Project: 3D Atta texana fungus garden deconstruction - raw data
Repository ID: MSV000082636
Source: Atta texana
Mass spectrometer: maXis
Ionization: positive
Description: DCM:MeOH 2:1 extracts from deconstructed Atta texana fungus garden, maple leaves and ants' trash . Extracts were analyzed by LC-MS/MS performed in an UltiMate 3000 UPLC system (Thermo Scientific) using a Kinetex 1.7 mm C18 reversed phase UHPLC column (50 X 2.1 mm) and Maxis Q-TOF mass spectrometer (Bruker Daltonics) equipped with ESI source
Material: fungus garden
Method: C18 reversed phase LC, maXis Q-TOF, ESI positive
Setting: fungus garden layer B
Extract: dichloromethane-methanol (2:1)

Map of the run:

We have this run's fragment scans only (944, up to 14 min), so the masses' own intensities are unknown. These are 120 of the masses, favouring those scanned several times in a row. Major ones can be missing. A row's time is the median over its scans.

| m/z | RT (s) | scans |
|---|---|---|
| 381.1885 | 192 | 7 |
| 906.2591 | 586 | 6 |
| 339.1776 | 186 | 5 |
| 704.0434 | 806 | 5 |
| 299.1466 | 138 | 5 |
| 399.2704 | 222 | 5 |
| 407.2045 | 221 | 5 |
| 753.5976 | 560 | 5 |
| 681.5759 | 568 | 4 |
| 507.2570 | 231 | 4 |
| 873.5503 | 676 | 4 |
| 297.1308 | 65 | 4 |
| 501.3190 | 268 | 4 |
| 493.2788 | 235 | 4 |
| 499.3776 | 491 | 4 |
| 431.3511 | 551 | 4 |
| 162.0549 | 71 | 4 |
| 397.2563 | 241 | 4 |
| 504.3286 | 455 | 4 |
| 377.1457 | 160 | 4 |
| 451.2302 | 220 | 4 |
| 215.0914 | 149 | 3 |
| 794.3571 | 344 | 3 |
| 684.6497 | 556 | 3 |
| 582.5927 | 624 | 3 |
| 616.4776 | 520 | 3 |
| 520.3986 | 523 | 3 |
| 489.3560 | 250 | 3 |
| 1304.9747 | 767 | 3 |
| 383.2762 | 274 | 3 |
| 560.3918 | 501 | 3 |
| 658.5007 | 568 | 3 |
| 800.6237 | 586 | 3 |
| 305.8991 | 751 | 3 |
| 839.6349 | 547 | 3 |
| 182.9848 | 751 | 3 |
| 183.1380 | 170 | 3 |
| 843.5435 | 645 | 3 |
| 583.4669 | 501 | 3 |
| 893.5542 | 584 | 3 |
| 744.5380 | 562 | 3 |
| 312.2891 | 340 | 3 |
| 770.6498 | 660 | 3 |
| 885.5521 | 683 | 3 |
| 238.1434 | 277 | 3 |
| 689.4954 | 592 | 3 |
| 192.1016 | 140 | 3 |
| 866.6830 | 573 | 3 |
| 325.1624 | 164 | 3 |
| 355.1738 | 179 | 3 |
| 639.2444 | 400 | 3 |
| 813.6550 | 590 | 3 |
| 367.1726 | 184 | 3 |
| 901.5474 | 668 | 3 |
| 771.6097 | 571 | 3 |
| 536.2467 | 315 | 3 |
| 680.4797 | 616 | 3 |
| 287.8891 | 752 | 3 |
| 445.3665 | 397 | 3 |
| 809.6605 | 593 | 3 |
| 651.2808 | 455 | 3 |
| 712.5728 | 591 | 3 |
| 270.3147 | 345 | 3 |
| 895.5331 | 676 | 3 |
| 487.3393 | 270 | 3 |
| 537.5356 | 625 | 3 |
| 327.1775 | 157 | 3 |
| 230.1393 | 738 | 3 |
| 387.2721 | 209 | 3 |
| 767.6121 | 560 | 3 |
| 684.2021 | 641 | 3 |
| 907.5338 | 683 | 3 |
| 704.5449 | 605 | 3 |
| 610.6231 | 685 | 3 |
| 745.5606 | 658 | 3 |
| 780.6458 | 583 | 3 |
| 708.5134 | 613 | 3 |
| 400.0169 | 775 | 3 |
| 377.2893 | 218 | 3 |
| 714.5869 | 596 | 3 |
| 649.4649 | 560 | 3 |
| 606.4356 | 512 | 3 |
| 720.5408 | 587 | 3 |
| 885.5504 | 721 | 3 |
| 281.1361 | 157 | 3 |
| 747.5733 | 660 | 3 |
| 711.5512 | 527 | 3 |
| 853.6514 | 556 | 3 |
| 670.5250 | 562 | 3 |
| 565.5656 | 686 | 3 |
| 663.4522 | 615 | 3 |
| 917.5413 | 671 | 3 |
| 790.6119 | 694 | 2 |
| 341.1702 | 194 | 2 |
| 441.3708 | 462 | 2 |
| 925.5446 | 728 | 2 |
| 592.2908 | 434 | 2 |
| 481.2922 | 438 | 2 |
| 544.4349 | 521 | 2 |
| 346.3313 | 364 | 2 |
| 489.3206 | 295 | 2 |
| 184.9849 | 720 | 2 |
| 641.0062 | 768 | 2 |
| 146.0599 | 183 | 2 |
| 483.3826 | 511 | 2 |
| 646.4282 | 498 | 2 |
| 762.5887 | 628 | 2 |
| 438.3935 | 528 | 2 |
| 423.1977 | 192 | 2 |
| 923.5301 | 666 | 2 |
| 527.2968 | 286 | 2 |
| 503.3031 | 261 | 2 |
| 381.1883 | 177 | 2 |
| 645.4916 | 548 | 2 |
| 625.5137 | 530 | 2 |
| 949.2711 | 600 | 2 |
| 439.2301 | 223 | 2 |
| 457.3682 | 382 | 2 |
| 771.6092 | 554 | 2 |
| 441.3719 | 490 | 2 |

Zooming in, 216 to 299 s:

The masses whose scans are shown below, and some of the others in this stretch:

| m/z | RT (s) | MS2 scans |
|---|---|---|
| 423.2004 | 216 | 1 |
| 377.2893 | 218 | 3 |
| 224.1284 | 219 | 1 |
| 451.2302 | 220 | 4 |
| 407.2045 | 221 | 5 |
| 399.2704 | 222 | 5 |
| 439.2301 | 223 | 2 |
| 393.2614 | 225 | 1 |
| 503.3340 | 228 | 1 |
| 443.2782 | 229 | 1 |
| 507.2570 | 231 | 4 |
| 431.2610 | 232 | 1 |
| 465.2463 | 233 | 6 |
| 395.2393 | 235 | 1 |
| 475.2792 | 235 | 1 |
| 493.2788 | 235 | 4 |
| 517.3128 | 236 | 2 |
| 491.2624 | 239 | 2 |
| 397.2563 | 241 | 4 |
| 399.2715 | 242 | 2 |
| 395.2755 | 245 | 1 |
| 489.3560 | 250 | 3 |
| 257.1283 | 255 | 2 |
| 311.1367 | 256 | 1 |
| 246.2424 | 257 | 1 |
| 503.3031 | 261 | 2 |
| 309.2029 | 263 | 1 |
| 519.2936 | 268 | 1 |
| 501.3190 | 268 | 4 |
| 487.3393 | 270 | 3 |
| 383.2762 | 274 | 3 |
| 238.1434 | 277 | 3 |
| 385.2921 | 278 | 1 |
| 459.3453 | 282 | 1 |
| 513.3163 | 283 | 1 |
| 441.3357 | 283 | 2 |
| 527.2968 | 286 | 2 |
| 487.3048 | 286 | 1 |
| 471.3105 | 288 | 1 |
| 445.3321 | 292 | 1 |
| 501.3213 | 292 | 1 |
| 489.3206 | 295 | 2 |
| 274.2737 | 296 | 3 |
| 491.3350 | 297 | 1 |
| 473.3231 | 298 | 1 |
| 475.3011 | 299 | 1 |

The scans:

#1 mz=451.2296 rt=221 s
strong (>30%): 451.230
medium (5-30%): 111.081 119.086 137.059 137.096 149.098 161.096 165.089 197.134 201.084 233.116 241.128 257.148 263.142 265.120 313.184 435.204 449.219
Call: Best ion formula, uncertain: C24H35O8+. This scan alone may not settle the call.

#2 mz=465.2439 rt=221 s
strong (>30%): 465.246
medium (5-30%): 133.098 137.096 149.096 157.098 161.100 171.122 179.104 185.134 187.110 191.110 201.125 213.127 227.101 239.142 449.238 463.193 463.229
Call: Best ion formula, uncertain: C23H38NaO8+. This scan alone may not settle the call. Estimated probability 0.80.
Peak formulas, by exact mass:
- 465.246 C23H38NaO8+ (precursor)
- 239.142 C17H19O+
- 213.127 C15H17O+
- 201.125 C12H18NaO+
- 179.104 C9H16NaO2+
- 149.096 C10H13O+
- 137.096 C9H13O+

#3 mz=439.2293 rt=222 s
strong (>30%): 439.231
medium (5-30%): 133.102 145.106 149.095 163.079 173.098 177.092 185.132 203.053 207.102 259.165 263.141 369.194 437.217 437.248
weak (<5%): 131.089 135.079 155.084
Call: Best ion formula, uncertain: C21H36NaO8+. This scan alone may not settle the call.

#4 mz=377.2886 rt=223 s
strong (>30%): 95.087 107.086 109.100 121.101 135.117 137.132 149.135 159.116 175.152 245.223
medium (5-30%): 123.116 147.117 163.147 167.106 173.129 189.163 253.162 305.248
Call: Best ion formula, uncertain: C20H41O6+. Another ion of the same compound would help confirm this.

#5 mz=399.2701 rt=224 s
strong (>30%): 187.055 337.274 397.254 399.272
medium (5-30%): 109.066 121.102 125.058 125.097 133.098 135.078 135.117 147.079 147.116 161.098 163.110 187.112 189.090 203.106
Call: Small ions: 147.116 C11H15+, 135.117 C10H15+, 125.097 C8H13O+, 121.102 C9H13+.

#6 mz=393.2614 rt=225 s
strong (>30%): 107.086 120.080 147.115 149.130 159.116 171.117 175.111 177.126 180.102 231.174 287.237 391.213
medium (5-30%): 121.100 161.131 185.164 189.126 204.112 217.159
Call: Small ions: 171.117 C13H15+, 159.116 C12H15+, 120.080 C8H10N+, 107.086 C8H11+. Commonly read as 120.080 (phenylalanine immonium), though other structures fit.

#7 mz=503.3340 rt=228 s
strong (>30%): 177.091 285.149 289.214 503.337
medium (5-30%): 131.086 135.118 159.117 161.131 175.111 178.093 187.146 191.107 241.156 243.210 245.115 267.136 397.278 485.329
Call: The ion is C30H47O6+. This scan alone may not settle the call.

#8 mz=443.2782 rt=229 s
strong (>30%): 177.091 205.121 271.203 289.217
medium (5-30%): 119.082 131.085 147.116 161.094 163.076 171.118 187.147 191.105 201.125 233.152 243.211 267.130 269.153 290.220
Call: Best ion formula, uncertain: C27H39O5+.

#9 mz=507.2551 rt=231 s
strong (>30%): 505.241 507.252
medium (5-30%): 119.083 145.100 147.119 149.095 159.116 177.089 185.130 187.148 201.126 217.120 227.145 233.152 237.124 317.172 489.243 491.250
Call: Precursor loses H2O to 489.243.

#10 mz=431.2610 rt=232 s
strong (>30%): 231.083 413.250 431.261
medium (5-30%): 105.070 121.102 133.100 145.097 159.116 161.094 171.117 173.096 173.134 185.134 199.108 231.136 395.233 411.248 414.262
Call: C20H40NaO8+; most likely C20H40O8 as [M+Na]+. No structure assigned. This scan alone may not settle the call. Estimated probability 0.92.
Peak formulas, by exact mass:
- 431.261 C20H40NaO8+ (precursor)
- 413.250 C20H38NaO7+ (H2O lost)
- 231.083 C8H16NaO6+
- 173.096 C12H13O+
- 171.117 C13H15+
- 133.100 C10H13+
- 121.102 C9H13+
- 105.070 C8H9+

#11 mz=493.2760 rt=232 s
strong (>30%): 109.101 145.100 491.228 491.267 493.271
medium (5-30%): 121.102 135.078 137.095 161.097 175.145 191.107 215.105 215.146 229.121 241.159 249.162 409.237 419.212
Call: Small ions: 109.101 C8H13+.

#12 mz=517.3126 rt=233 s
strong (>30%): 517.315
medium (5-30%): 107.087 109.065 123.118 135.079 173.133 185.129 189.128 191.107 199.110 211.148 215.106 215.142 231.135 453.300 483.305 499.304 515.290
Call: Best ion formula, uncertain: C28H46NaO7+. Estimated probability 0.59.
Peak formulas, by exact mass:
- 517.315 C28H46NaO7+ (precursor)
- 499.304 C28H44NaO6+ (H2O lost)
- 231.135 C13H20NaO2+
- 215.142 C15H19O+
- 215.106 C14H15O2+
- 211.148 C16H19+
- 199.110 C12H16NaO+
- 191.107 C12H15O2+
- 189.128 C13H17O+
- 173.133 C13H17+
- 109.065 C7H9O+

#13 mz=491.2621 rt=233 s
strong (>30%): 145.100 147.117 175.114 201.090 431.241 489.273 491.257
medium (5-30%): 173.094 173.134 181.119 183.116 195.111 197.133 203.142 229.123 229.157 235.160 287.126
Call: Precursor loses C2H4O2 to 431.241. Small ions: 147.117 C11H15+.

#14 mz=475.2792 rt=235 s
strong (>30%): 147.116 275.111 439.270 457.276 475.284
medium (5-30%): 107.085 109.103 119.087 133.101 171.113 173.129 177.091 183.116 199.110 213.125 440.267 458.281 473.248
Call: Small ions: 171.113 C8H15N2O2+, 133.101 C10H13+, 107.085 C8H11+.

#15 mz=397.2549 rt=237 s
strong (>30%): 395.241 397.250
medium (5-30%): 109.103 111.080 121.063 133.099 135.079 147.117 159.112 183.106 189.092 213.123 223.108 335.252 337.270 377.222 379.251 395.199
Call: Small ions: 147.117 C11H15+.

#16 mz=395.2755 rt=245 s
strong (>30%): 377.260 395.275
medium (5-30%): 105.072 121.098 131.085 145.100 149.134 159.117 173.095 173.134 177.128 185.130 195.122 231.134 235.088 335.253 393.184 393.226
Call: Best ion formula, uncertain: C21H40NaO5+. Another ion of the same compound would help confirm this.

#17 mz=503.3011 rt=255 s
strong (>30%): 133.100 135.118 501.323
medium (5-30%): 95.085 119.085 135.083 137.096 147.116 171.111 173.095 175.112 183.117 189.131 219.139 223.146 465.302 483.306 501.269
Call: Best ion formula, uncertain: C29H43O7+.

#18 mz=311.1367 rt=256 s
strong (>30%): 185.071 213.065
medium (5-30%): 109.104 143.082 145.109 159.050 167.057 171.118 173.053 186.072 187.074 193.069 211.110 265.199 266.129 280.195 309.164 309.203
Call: Best ion formula, uncertain: C18H19N2O3+. This scan alone may not settle the call. Estimated probability 0.71.
Peak formulas, by exact mass:
- 213.065 C12H9N2O2+ (C6H10O lost)
- 185.071 C11H9N2O+ (C7H10O2 lost)
- 167.057 C8H9NO3+•
- 143.082 C6H11N2O2+ (C12H8O lost)

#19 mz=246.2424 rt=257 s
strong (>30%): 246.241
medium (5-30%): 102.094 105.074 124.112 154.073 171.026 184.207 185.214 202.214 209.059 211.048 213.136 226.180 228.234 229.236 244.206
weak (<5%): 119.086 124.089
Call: Best ion formula, uncertain: C14H32NO2+.

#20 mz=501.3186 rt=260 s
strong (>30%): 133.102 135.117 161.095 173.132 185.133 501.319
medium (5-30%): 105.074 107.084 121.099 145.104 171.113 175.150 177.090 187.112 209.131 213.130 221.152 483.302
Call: Best ion formula, uncertain: C30H45O6+.

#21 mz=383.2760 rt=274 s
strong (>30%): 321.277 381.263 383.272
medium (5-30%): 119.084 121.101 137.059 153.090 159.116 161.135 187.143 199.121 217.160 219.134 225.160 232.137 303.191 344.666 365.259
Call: Best ion formula, uncertain: C20H40NaO5+. Another ion of the same compound would help confirm this. Estimated probability 0.79.
Peak formulas, by exact mass:
- 321.277 C19H38NaO2+ (CH2O3 lost)
- 159.116 C12H15+
- 153.090 C9H13O2+
- 137.059 C8H9O2+
- 121.101 C9H13+

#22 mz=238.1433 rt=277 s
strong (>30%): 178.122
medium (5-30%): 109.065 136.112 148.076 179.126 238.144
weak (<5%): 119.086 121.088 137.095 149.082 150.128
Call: C13H20NO3+; most likely C13H19NO3 as [M+H]+. No structure assigned. Estimated probability 0.86.
Peak formulas, by exact mass:
- 238.144 C13H20NO3+ (precursor)
- 178.122 C11H16NO+ (C2H4O2 lost)
- 150.128 C10H16N+ (C3H4O3 lost)
- 148.076 C9H10NO+ (C4H10O2 lost)
- 137.095 C9H13O+ (C4H7NO2 lost)
- 136.112 C9H14N+ (C4H6O3 lost)
- 109.065 C7H9O+ (C6H11NO2 lost)

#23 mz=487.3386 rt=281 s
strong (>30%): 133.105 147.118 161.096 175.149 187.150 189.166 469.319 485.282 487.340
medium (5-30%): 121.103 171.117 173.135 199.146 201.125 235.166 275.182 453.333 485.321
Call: The ion is C30H47O5+. This scan alone may not settle the call.

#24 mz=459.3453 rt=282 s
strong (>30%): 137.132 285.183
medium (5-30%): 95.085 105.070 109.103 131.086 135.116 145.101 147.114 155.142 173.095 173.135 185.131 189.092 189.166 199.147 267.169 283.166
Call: Best ion formula, uncertain: C29H47O4+.

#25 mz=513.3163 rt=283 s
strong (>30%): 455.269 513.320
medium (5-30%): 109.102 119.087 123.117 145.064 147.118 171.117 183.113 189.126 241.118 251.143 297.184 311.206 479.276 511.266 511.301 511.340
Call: Best ion formula, uncertain: C29H46NaO6+. This scan alone may not settle the call.

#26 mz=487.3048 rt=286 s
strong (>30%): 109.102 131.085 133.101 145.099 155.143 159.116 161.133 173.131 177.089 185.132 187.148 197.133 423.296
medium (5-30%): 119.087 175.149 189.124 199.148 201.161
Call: The ion is C29H43O6+.

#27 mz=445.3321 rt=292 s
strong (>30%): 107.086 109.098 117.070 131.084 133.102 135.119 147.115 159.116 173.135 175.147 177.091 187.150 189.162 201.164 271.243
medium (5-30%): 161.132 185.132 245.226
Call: [M+H]+ of C28H44O4; a weak lead is CCC=CCC=CCC=CCC=CCC=CCCCC(=O)OC(CCCCC)CC(=O)O or something close to it. This scan alone may not settle the call. Estimated probability 0.65.
Possible structures for C28H44O4 [M+H]+ (probability):
- CCC=CCC=CCC=CCC=CCC=CCCCC(=O)OC(CCCCC)CC(=O)O 0.10
- CCC=CCC=CCC=CCC=CCC=CCCCCCC(=O)OC(CCC)CC(=O)O 0.09
- none of these 0.81
Peak formulas, by exact mass:
- 271.243 C20H31+ (C8H14O4 lost)
- 245.226 C18H29+
- 201.164 C15H21+
- 185.132 C14H17+
- 177.091 C11H13O2+
- 161.132 C12H17+
- 159.116 C12H15+
- 133.102 C10H13+
- 131.084 C10H11+
- 117.070 C9H9+
- 107.086 C8H11+

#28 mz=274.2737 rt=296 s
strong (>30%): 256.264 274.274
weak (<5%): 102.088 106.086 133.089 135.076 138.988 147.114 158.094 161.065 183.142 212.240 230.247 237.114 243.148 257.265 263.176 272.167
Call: The ion is C16H36NO2+. This scan alone may not settle the call. Estimated probability 0.97.
Possible structures (probability):
- Palmitic acid, CCCCCCCCCCCCCCCC(=O)O as [M+NH4]+ 0.23
- Lauryldiethanolamine, CCCCCCCCCCCCN(CCO)CCO as [M+H]+ 0.08
- none of these 0.69
Peak formulas, by exact mass:
- 274.274 C16H36NO2+ (precursor)
- 256.264 C16H34NO+ (H2O lost)
- 230.247 C14H32NO+ (C2H4O lost)
- 106.086 C4H12NO2+ (C12H24 lost)

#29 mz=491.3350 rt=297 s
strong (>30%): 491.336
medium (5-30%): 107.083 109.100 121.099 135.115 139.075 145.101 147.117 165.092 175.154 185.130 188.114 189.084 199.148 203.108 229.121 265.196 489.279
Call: Best ion formula, uncertain: C29H47O6+. This scan alone may not settle the call.

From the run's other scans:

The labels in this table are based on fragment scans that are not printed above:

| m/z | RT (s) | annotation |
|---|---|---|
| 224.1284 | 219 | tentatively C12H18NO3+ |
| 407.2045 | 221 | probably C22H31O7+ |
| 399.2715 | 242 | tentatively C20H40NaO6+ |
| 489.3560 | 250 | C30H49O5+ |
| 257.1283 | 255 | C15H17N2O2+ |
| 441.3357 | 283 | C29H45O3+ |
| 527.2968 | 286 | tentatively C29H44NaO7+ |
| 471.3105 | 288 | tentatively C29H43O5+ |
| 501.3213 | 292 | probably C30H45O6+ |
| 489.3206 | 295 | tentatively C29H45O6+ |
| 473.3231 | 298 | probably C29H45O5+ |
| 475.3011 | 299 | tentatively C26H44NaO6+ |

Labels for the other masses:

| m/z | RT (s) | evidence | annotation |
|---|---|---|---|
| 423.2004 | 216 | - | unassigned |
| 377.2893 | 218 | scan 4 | tentatively C20H41O6+ |
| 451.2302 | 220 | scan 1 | tentatively C24H35O8+ |
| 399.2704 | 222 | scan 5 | unassigned |
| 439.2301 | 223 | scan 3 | tentatively C21H36NaO8+ |
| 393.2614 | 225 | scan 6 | unassigned |
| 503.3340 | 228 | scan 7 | probably C30H47O6+ |
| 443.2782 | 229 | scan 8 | tentatively C27H39O5+ |
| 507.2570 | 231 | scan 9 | unassigned |
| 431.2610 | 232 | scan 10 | probably C20H40O8 [M+Na]+ |
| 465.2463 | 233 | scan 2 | tentatively C23H38NaO8+ |
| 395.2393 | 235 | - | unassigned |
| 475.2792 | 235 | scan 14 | unassigned |
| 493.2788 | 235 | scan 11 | unassigned |
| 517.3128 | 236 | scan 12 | tentatively C28H46NaO7+ |
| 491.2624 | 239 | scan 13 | unassigned |
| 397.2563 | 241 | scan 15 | unassigned |
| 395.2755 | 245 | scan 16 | tentatively C21H40NaO5+ |
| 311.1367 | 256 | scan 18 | tentatively C18H19N2O3+ |
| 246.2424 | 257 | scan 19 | tentatively C14H32NO2+ |
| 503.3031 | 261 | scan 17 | tentatively C29H43O7+ |
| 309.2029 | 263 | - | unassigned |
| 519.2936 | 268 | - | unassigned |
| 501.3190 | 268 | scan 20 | tentatively C30H45O6+ |
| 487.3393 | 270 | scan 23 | probably C30H47O5+ |
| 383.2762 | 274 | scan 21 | tentatively C20H40NaO5+ |
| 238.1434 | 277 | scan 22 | probably C13H19NO3 [M+H]+ |
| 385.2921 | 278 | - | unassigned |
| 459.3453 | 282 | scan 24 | tentatively C29H47O4+ |
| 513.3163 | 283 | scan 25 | tentatively C29H46NaO6+ |
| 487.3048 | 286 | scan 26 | probably C29H43O6+ |
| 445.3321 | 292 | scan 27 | tentatively CCC=CCC=CCC=CCC=CCC=CCCCC(=O)OC(CCCCC)CC(=O)O or an isomer, C28H44O4 [M+H]+ |
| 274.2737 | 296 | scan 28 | probably C16H36NO2+ |
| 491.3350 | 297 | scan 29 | tentatively C29H47O6+ |